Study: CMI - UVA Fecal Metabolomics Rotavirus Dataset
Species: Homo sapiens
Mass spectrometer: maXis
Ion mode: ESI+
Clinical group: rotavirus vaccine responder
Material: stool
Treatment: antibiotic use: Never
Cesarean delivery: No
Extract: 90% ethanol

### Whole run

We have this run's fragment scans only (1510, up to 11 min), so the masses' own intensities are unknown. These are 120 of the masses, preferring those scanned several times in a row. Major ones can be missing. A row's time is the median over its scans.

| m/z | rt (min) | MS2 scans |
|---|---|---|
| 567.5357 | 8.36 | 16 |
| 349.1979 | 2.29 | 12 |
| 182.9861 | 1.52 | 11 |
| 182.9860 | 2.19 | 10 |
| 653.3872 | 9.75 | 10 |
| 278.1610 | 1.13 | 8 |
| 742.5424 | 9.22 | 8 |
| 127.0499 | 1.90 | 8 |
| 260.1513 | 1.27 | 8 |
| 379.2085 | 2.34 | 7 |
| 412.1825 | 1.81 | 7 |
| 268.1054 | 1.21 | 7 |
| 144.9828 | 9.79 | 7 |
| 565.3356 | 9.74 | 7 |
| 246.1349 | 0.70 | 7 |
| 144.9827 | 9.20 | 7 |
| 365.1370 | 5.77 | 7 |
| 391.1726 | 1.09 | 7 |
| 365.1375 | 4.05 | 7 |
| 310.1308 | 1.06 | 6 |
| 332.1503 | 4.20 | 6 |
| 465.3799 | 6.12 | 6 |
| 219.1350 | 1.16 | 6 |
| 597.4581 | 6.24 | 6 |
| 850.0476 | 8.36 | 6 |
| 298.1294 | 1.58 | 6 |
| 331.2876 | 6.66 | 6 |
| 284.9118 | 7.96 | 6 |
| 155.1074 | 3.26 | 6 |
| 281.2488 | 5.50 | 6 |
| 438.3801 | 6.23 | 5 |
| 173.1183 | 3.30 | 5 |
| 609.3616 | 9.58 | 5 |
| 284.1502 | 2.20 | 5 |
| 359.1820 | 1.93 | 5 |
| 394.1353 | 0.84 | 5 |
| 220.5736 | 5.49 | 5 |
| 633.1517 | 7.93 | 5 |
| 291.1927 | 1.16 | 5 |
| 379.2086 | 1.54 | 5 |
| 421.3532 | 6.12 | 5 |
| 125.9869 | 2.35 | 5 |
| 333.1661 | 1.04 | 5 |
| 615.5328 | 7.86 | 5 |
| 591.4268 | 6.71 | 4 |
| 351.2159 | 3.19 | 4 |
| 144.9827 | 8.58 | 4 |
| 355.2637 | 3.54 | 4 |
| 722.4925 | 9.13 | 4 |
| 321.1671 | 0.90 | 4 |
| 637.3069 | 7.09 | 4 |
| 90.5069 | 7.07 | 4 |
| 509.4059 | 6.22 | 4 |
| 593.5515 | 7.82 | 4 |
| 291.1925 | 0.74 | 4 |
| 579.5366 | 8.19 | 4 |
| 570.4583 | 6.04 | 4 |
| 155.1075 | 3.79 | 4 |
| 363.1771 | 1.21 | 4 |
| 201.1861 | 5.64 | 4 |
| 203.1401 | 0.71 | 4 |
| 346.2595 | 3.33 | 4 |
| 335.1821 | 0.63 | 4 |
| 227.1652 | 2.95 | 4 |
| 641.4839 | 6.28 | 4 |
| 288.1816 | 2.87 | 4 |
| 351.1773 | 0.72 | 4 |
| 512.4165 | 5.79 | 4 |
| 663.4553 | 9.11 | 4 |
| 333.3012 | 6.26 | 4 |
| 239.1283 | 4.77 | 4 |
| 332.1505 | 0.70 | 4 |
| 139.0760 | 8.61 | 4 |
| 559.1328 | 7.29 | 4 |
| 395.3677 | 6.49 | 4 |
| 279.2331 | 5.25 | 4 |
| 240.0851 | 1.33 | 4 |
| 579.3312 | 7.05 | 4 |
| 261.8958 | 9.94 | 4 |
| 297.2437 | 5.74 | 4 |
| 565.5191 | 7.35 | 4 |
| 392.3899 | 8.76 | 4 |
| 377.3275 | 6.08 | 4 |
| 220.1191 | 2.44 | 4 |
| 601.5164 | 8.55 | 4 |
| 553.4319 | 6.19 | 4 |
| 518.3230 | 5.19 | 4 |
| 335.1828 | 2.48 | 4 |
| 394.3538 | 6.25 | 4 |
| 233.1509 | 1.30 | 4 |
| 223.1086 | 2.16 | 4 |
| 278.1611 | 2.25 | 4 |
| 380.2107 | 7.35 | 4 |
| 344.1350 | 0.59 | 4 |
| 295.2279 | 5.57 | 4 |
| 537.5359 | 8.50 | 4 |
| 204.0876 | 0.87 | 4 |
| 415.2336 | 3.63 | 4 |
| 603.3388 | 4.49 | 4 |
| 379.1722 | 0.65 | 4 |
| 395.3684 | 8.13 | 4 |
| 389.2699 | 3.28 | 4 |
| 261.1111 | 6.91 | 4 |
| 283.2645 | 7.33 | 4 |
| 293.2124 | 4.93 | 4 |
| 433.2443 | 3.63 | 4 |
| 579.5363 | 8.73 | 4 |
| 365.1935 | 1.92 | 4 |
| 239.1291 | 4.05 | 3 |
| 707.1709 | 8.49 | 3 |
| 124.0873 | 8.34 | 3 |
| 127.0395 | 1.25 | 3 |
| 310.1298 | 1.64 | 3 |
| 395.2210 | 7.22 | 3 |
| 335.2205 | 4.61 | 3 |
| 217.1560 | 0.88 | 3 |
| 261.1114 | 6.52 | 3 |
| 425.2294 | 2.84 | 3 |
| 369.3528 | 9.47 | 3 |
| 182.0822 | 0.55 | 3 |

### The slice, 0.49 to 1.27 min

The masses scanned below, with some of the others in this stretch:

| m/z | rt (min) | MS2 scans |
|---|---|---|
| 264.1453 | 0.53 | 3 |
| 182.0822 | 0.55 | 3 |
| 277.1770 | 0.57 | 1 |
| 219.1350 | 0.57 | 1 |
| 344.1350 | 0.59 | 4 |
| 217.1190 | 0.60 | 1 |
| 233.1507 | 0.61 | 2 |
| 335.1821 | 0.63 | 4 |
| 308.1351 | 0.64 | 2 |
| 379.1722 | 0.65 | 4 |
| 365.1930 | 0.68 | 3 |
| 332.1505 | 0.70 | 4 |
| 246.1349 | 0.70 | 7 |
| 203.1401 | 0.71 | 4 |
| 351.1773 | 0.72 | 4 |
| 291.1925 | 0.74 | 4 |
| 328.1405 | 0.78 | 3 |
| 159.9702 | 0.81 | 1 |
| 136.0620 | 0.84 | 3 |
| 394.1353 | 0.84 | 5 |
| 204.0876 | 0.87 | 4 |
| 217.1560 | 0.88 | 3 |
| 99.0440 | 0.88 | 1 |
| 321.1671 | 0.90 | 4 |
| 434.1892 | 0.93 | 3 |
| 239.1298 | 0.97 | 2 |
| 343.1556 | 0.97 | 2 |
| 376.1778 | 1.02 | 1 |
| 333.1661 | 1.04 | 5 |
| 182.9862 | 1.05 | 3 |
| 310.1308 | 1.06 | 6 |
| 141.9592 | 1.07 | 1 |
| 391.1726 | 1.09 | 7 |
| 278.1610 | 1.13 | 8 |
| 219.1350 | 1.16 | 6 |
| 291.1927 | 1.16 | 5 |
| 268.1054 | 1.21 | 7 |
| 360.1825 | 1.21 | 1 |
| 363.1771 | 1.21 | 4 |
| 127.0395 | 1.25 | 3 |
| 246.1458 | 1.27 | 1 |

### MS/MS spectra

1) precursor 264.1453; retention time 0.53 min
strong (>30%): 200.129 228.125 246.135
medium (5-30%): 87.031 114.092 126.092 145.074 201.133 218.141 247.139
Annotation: C11H22NO6+; most likely C11H21NO6 as [M+H]+. No structure assigned. Estimated probability 0.96.
Assigned peaks: 114.092: C6H12NO+; 126.092: C7H12NO+; 200.129: C10H18NO3+ loss of CH2O2 + H2O; 218.141: C10H20NO4+ loss of CH2O2; 228.125: C11H18NO4+ loss of 2 H2O; 246.135: C11H20NO5+ loss of H2O
Possible structures for C11H21NO6 [M+H]+ (probability): CC(C)CC(NCC(=O)C(O)C(O)CO)C(=O)O, p=0.19; CC(C)CC(NCC1(O)OCC(O)C1O)C(=O)O (in silico), p=0.11; CCC(C)C(NCC(=O)C(O)C(O)CO)C(=O)O, p=0.04; not listed, p=0.66

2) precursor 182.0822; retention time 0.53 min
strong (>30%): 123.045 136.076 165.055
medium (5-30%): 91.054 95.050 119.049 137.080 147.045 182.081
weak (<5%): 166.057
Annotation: The ion is C9H12NO3+. Estimated probability 1.00. Class: Carboxylic acids and derivatives.
Assigned peaks: 91.054: C7H7+ loss of C2H5NO3; 95.050: C6H7O+ loss of C3H5NO2; 119.049: C8H7O+ loss of CH5NO2; 123.045: C7H7O2+ loss of C2H5NO; 136.076: C8H10NO+ loss of CH2O2; 147.045: C9H7O2+ loss of H2O + NH3; 165.055: C9H9O3+ loss of NH3; 182.081: C9H12NO3+ (precursor)

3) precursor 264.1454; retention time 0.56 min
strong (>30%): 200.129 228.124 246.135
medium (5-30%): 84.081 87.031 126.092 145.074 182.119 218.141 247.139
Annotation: C11H22NO6+; most likely C11H21NO6 as [M+H]+. No structure assigned. Estimated probability 0.96.
Assigned peaks: 84.081: C5H10N+; 126.092: C7H12NO+; 182.119: C10H16NO2+; 200.129: C10H18NO3+ loss of CH2O2 + H2O; 218.141: C10H20NO4+ loss of CH2O2; 228.124: C11H18NO4+ loss of 2 H2O; 246.135: C11H20NO5+ loss of H2O
Possible structures for C11H21NO6 [M+H]+ (probability): CC(C)CC(NCC(=O)C(O)C(O)CO)C(=O)O, p=0.19; CC(C)CC(NCC1(O)OCC(O)C1O)C(=O)O (in silico), p=0.11; CCC(C)C(NCC(=O)C(O)C(O)CO)C(=O)O, p=0.04; not listed, p=0.66

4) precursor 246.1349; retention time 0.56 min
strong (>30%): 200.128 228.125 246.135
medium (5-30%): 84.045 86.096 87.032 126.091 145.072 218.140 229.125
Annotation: The ion is C11H20NO5+. Estimated probability 1.00. Class: Carboxylic acids and derivatives.
Assigned peaks: 84.045: C4H6NO+; 86.096: C5H12N+; 126.091: C7H12NO+; 200.128: C10H18NO3+ loss of CH2O2; 218.140: C10H20NO4+ loss of CO; 228.125: C11H18NO4+ loss of H2O; 246.135: C11H20NO5+ (precursor)

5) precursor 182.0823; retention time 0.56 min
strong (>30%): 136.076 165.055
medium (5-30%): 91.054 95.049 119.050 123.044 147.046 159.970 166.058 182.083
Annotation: The ion is C9H12NO3+. Estimated probability 1.00.
Assigned peaks: 91.054: C7H7+ loss of C2H5NO3; 95.049: C6H7O+ loss of C3H5NO2; 119.050: C8H7O+ loss of CH5NO2; 123.044: C7H7O2+ loss of C2H5NO; 136.076: C8H10NO+ loss of CH2O2; 165.055: C9H9O3+ loss of NH3; 182.083: C9H12NO3+ (precursor)

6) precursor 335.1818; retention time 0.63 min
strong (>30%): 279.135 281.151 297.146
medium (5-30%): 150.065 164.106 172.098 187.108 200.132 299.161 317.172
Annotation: Neutral losses: H2O to 317.172, 2 H2O to 299.161, 3 H2O to 281.151. Ranked ion formulas (unconfirmed): C14H27N2O7+ 0.81. The first would be C14H26N2O7 as [M+H]+. If C14H27N2O7+: assigned ions: 317.172 C14H25N2O6+, 299.161 C14H23N2O5+, 281.151 C14H21N2O4+, 187.108 C8H15N2O3+, 172.098 C8H14NO3+.

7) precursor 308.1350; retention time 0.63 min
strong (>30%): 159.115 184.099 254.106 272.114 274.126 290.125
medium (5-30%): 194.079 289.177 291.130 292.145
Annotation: Tentative composition C12H22NO8+. Estimated probability 0.61.
Assigned peaks: 272.114: C12H18NO6+ loss of 2 H2O; 290.125: C12H20NO7+ loss of H2O

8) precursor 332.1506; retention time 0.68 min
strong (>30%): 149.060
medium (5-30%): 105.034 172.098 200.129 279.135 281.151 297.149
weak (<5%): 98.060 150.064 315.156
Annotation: The ion is C18H22NO5+. Estimated probability 0.98.
Assigned peaks: 98.060: C5H8NO+; 105.034: C7H5O+; 149.060: C9H9O2+; 172.098: C8H14NO3+; 200.129: C10H18NO3+

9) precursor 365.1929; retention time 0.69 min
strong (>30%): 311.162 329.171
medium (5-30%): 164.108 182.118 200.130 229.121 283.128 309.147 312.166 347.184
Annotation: Tentative composition C15H29N2O8+. A better scan would help confirm this. Estimated probability 0.78.
Assigned peaks: 164.108: C10H14NO+; 182.118: C10H16NO2+; 200.130: C10H18NO3+; 283.128: C13H19N2O5+; 311.162: C15H23N2O5+ loss of 3 H2O; 329.171: C15H25N2O6+ loss of 2 H2O; 347.184: C15H27N2O7+ loss of H2O

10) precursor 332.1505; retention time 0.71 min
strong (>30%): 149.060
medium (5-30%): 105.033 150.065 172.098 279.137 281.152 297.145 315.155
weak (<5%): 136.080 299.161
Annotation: Best structure, with high confidence: Diethylene glycol dibenzoate, O=C(OCCOCCOC(=O)c1ccccc1)c1ccccc1 (C18H18O5, [M+NH4]+). Estimated probability 0.91.
Assigned peaks: 105.033: C7H5O+ benzoyl; 149.060: C9H9O2+; 172.098: C8H14NO3+
Possible structures for C18H18O5 [M+NH4]+ (probability): Diethylene glycol dibenzoate, O=C(OCCOCCOC(=O)c1ccccc1)c1ccccc1, p=0.91; not listed, p=0.09

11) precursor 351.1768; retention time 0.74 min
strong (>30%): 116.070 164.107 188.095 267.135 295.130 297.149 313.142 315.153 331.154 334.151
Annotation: Neutral losses: NH3 to 334.151. Small ions: 116.070 C5H10NO2+.

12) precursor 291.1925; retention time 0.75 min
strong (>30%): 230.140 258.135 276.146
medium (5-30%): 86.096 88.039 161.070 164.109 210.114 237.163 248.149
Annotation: Small ions: 88.039 C3H6NO2+, 86.096 C5H12N+.

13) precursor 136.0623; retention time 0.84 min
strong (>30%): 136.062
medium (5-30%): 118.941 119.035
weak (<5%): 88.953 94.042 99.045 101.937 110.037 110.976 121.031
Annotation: The ion is C5H6N5+.

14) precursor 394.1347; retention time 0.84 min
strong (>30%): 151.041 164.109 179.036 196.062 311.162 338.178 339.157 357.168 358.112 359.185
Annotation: Tentative composition C15H24NO11+. A better scan would help confirm this. Estimated probability 0.54.
Assigned peaks: 164.109: C10H14NO+; 196.062: C9H10NO4+; 358.112: C15H20NO9+ loss of 2 H2O
Possible structures for C15H23NO11 [M+H]+ (probability): CC(=O)NC1C(O)CC(O)(C(=O)O)OC1C(OC(C)=O)C(O)COC(C)=O, p=0.16; CC(=O)NC1C(O)CC(O)(C(=O)O)OC1C(O)C(COC(C)=O)OC(C)=O, p=0.06; CC(=O)NC(C(O)CC(=O)C(=O)O)C(O)C(OC(C)=O)C(O)COC(C)=O, p=0.03; not listed, p=0.75

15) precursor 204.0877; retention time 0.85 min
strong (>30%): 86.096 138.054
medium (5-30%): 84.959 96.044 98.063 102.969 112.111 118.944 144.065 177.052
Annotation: The ion is C8H14NO5+. Estimated probability 0.94.
Assigned peaks: 86.096: C5H12N+; 96.044: C5H6NO+; 138.054: C7H8NO2+; 144.065: C6H10NO3+ loss of C2H4O2

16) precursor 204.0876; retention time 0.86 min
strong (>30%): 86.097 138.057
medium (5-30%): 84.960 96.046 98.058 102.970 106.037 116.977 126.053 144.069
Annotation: The ion is C8H14NO5+.

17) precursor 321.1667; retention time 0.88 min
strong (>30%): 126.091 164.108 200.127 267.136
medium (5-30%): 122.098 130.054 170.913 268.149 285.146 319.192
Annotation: Neutral losses: 2 H2O to 285.146, 3 H2O to 267.136. Ranked ion formulas (unconfirmed): C13H25N2O7+ 0.72. The first would be C13H24N2O7 as [M+H]+. If C13H25N2O7+: assigned product ions: 285.146 C13H21N2O5+, 267.136 C13H19N2O4+, 200.127 C10H18NO3+, 164.108 C10H14NO+, 126.091 C7H12NO+, 122.098 C8H12N+.

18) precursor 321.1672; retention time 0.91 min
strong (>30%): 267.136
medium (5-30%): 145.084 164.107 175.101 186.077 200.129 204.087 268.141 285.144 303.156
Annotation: Formula C13H24N2O7 ([M+H]+), rings plus double bonds: 3. No structure assigned.
Assigned peaks: 164.107: C10H14NO+; 186.077: C8H12NO4+; 200.129: C10H18NO3+; 204.087: C8H14NO5+; 267.136: C13H19N2O4+ loss of 3 H2O; 285.144: C13H21N2O5+ loss of 2 H2O; 303.156: C13H23N2O6+ loss of H2O

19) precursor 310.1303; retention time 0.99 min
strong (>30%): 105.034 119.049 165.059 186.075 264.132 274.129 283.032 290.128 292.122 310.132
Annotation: Unknown.

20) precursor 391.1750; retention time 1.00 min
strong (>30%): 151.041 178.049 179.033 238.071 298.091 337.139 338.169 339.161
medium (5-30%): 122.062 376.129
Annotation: Small ions: 122.062 C7H8NO+.

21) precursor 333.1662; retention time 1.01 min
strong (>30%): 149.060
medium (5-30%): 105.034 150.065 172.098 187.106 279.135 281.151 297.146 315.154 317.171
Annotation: Neutral losses: 2 H2O to 297.146, 3 H2O to 279.135. Ranked ion formulas (unconfirmed): C14H25N2O7+ 0.70. The first would be C14H24N2O7 as [M+H]+. If C14H25N2O7+: peaks explained: 315.154 C14H23N2O6+, 297.146 C14H21N2O5+, 279.135 C14H19N2O4+, 172.098 C8H14NO3+, 149.060 C9H9O2+, 105.034 C7H5O+.

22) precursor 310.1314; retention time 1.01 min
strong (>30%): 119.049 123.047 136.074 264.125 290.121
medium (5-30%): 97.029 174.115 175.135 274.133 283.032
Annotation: Neutral losses: CH2O2 to 264.125.

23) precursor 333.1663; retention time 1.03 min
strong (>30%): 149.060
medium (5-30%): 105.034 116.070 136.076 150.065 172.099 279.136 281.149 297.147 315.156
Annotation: Neutral losses: H2O to 315.156. Small ions: 116.070 C5H10NO2+.

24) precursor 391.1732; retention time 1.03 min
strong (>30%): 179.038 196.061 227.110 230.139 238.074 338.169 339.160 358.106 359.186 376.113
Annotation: Not annotated.

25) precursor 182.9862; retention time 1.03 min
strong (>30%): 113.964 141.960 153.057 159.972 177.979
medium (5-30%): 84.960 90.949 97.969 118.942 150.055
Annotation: Reads as inorganic or metal-containing ion. A better scan would help confirm this. Estimated probability 0.78.

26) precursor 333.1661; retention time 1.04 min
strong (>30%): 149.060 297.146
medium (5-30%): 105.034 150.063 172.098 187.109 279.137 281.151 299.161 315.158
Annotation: Ranked ion formulas (unconfirmed): C14H25N2O7+ 0.65. The first would be C14H24N2O7 as [M+H]+. If C14H25N2O7+: fragment formulas: 315.158 C14H23N2O6+, 297.146 C14H21N2O5+, 187.109 C8H15N2O3+, 172.098 C8H14NO3+, 149.060 C9H9O2+, 105.034 C7H5O+.

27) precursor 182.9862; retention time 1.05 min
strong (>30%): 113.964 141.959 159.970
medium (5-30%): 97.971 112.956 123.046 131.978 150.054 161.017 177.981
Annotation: Reads as inorganic or metal-containing ion. Estimated probability 0.80.

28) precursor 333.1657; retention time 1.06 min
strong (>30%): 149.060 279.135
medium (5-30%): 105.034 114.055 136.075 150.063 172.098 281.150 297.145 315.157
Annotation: Neutral losses: 2 H2O to 297.145. Ranked ion formulas (unconfirmed): C14H25N2O7+ 0.61. The first would be C14H24N2O7 as [M+H]+. If C14H25N2O7+: fragment formulas: 315.157 C14H23N2O6+, 297.145 C14H21N2O5+, 279.135 C14H19N2O4+, 172.098 C8H14NO3+, 149.060 C9H9O2+, 136.075 C8H10NO+, 114.055 C5H8NO2+, 105.034 C7H5O+.

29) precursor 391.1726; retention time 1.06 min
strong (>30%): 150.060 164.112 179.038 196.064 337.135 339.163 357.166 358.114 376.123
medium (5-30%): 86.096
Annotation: Small ions: 86.096 C5H12N+.

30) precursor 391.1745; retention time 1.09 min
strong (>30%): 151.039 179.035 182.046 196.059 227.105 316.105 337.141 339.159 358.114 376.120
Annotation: Neutral losses: 3 H2O to 337.141.

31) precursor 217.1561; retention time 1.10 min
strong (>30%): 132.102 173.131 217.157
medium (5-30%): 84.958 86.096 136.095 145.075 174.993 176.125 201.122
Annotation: Small ions: 86.096 C5H12N+.

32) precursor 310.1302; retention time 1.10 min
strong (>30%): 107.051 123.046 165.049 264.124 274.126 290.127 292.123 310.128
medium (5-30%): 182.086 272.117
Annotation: Tentative composition C15H20NO6+. Another ion of the same compound would help confirm this. Much of the strong signal is not assigned to this ion.

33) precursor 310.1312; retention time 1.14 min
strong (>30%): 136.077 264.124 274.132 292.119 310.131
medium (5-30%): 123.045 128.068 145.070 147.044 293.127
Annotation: Neutral losses: H2O to 292.119, CH2O2 to 264.124. Small ions: 136.077 C8H10NO+, 123.045 C7H7O2+.

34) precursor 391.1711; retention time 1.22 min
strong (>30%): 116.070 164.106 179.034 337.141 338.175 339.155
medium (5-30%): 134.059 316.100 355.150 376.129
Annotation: Neutral losses: 2 H2O to 355.150, 3 H2O to 337.141. Small ions: 116.070 C5H10NO2+.

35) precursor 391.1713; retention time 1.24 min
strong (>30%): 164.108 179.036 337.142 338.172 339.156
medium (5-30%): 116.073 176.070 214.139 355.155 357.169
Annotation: Small ions: 164.108 C10H14NO+.

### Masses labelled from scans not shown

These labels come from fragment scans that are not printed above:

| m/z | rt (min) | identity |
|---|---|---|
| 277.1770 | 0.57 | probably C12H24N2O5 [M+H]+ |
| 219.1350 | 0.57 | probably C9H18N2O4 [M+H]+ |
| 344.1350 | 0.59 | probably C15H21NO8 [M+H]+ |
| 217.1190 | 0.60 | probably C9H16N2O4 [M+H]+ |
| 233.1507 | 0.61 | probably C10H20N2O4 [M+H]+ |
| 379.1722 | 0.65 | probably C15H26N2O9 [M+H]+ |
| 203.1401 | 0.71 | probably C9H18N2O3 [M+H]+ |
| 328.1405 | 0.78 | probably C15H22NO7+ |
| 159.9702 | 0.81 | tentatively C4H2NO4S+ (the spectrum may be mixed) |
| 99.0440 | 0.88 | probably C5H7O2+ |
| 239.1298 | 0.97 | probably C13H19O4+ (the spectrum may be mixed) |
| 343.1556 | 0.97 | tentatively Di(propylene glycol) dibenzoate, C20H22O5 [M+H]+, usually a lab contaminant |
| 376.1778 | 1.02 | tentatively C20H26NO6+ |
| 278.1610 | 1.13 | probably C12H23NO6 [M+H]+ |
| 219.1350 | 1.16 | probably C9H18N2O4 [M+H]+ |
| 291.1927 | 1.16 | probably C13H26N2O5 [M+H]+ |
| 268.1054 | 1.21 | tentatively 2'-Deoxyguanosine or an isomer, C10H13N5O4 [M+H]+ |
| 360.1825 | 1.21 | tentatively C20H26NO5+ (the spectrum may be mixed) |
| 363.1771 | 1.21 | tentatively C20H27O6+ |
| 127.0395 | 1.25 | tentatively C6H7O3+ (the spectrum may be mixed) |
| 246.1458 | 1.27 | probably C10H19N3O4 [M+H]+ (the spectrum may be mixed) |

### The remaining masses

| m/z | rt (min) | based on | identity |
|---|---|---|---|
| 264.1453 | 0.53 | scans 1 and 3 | probably C11H21NO6 [M+H]+ |
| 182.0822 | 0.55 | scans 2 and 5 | C9H12NO3+ |
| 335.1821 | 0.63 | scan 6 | unassigned |
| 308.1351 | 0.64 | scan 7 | tentatively C12H22NO8+ |
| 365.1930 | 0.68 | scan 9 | tentatively C15H29N2O8+ |
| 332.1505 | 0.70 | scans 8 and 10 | Diethylene glycol dibenzoate, C18H18O5 [M+NH4]+, usually a lab contaminant |
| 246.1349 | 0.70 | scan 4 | C11H20NO5+ |
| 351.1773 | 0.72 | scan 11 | unassigned |
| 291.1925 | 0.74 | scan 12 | unassigned |
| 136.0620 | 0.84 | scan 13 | probably C5H6N5+ |
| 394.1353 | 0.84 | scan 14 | tentatively C15H24NO11+ |
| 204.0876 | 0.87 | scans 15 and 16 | C8H14NO5+ |
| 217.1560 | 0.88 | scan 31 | unassigned |
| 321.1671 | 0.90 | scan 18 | probably C13H24N2O7 [M+H]+ |
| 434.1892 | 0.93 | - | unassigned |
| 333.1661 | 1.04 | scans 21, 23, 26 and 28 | unassigned |
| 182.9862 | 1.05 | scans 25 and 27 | probably an inorganic or metal-containing ion |
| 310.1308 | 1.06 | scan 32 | tentatively C15H20NO6+ (the spectrum may be mixed) |
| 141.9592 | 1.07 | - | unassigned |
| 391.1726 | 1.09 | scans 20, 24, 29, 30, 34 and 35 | unassigned |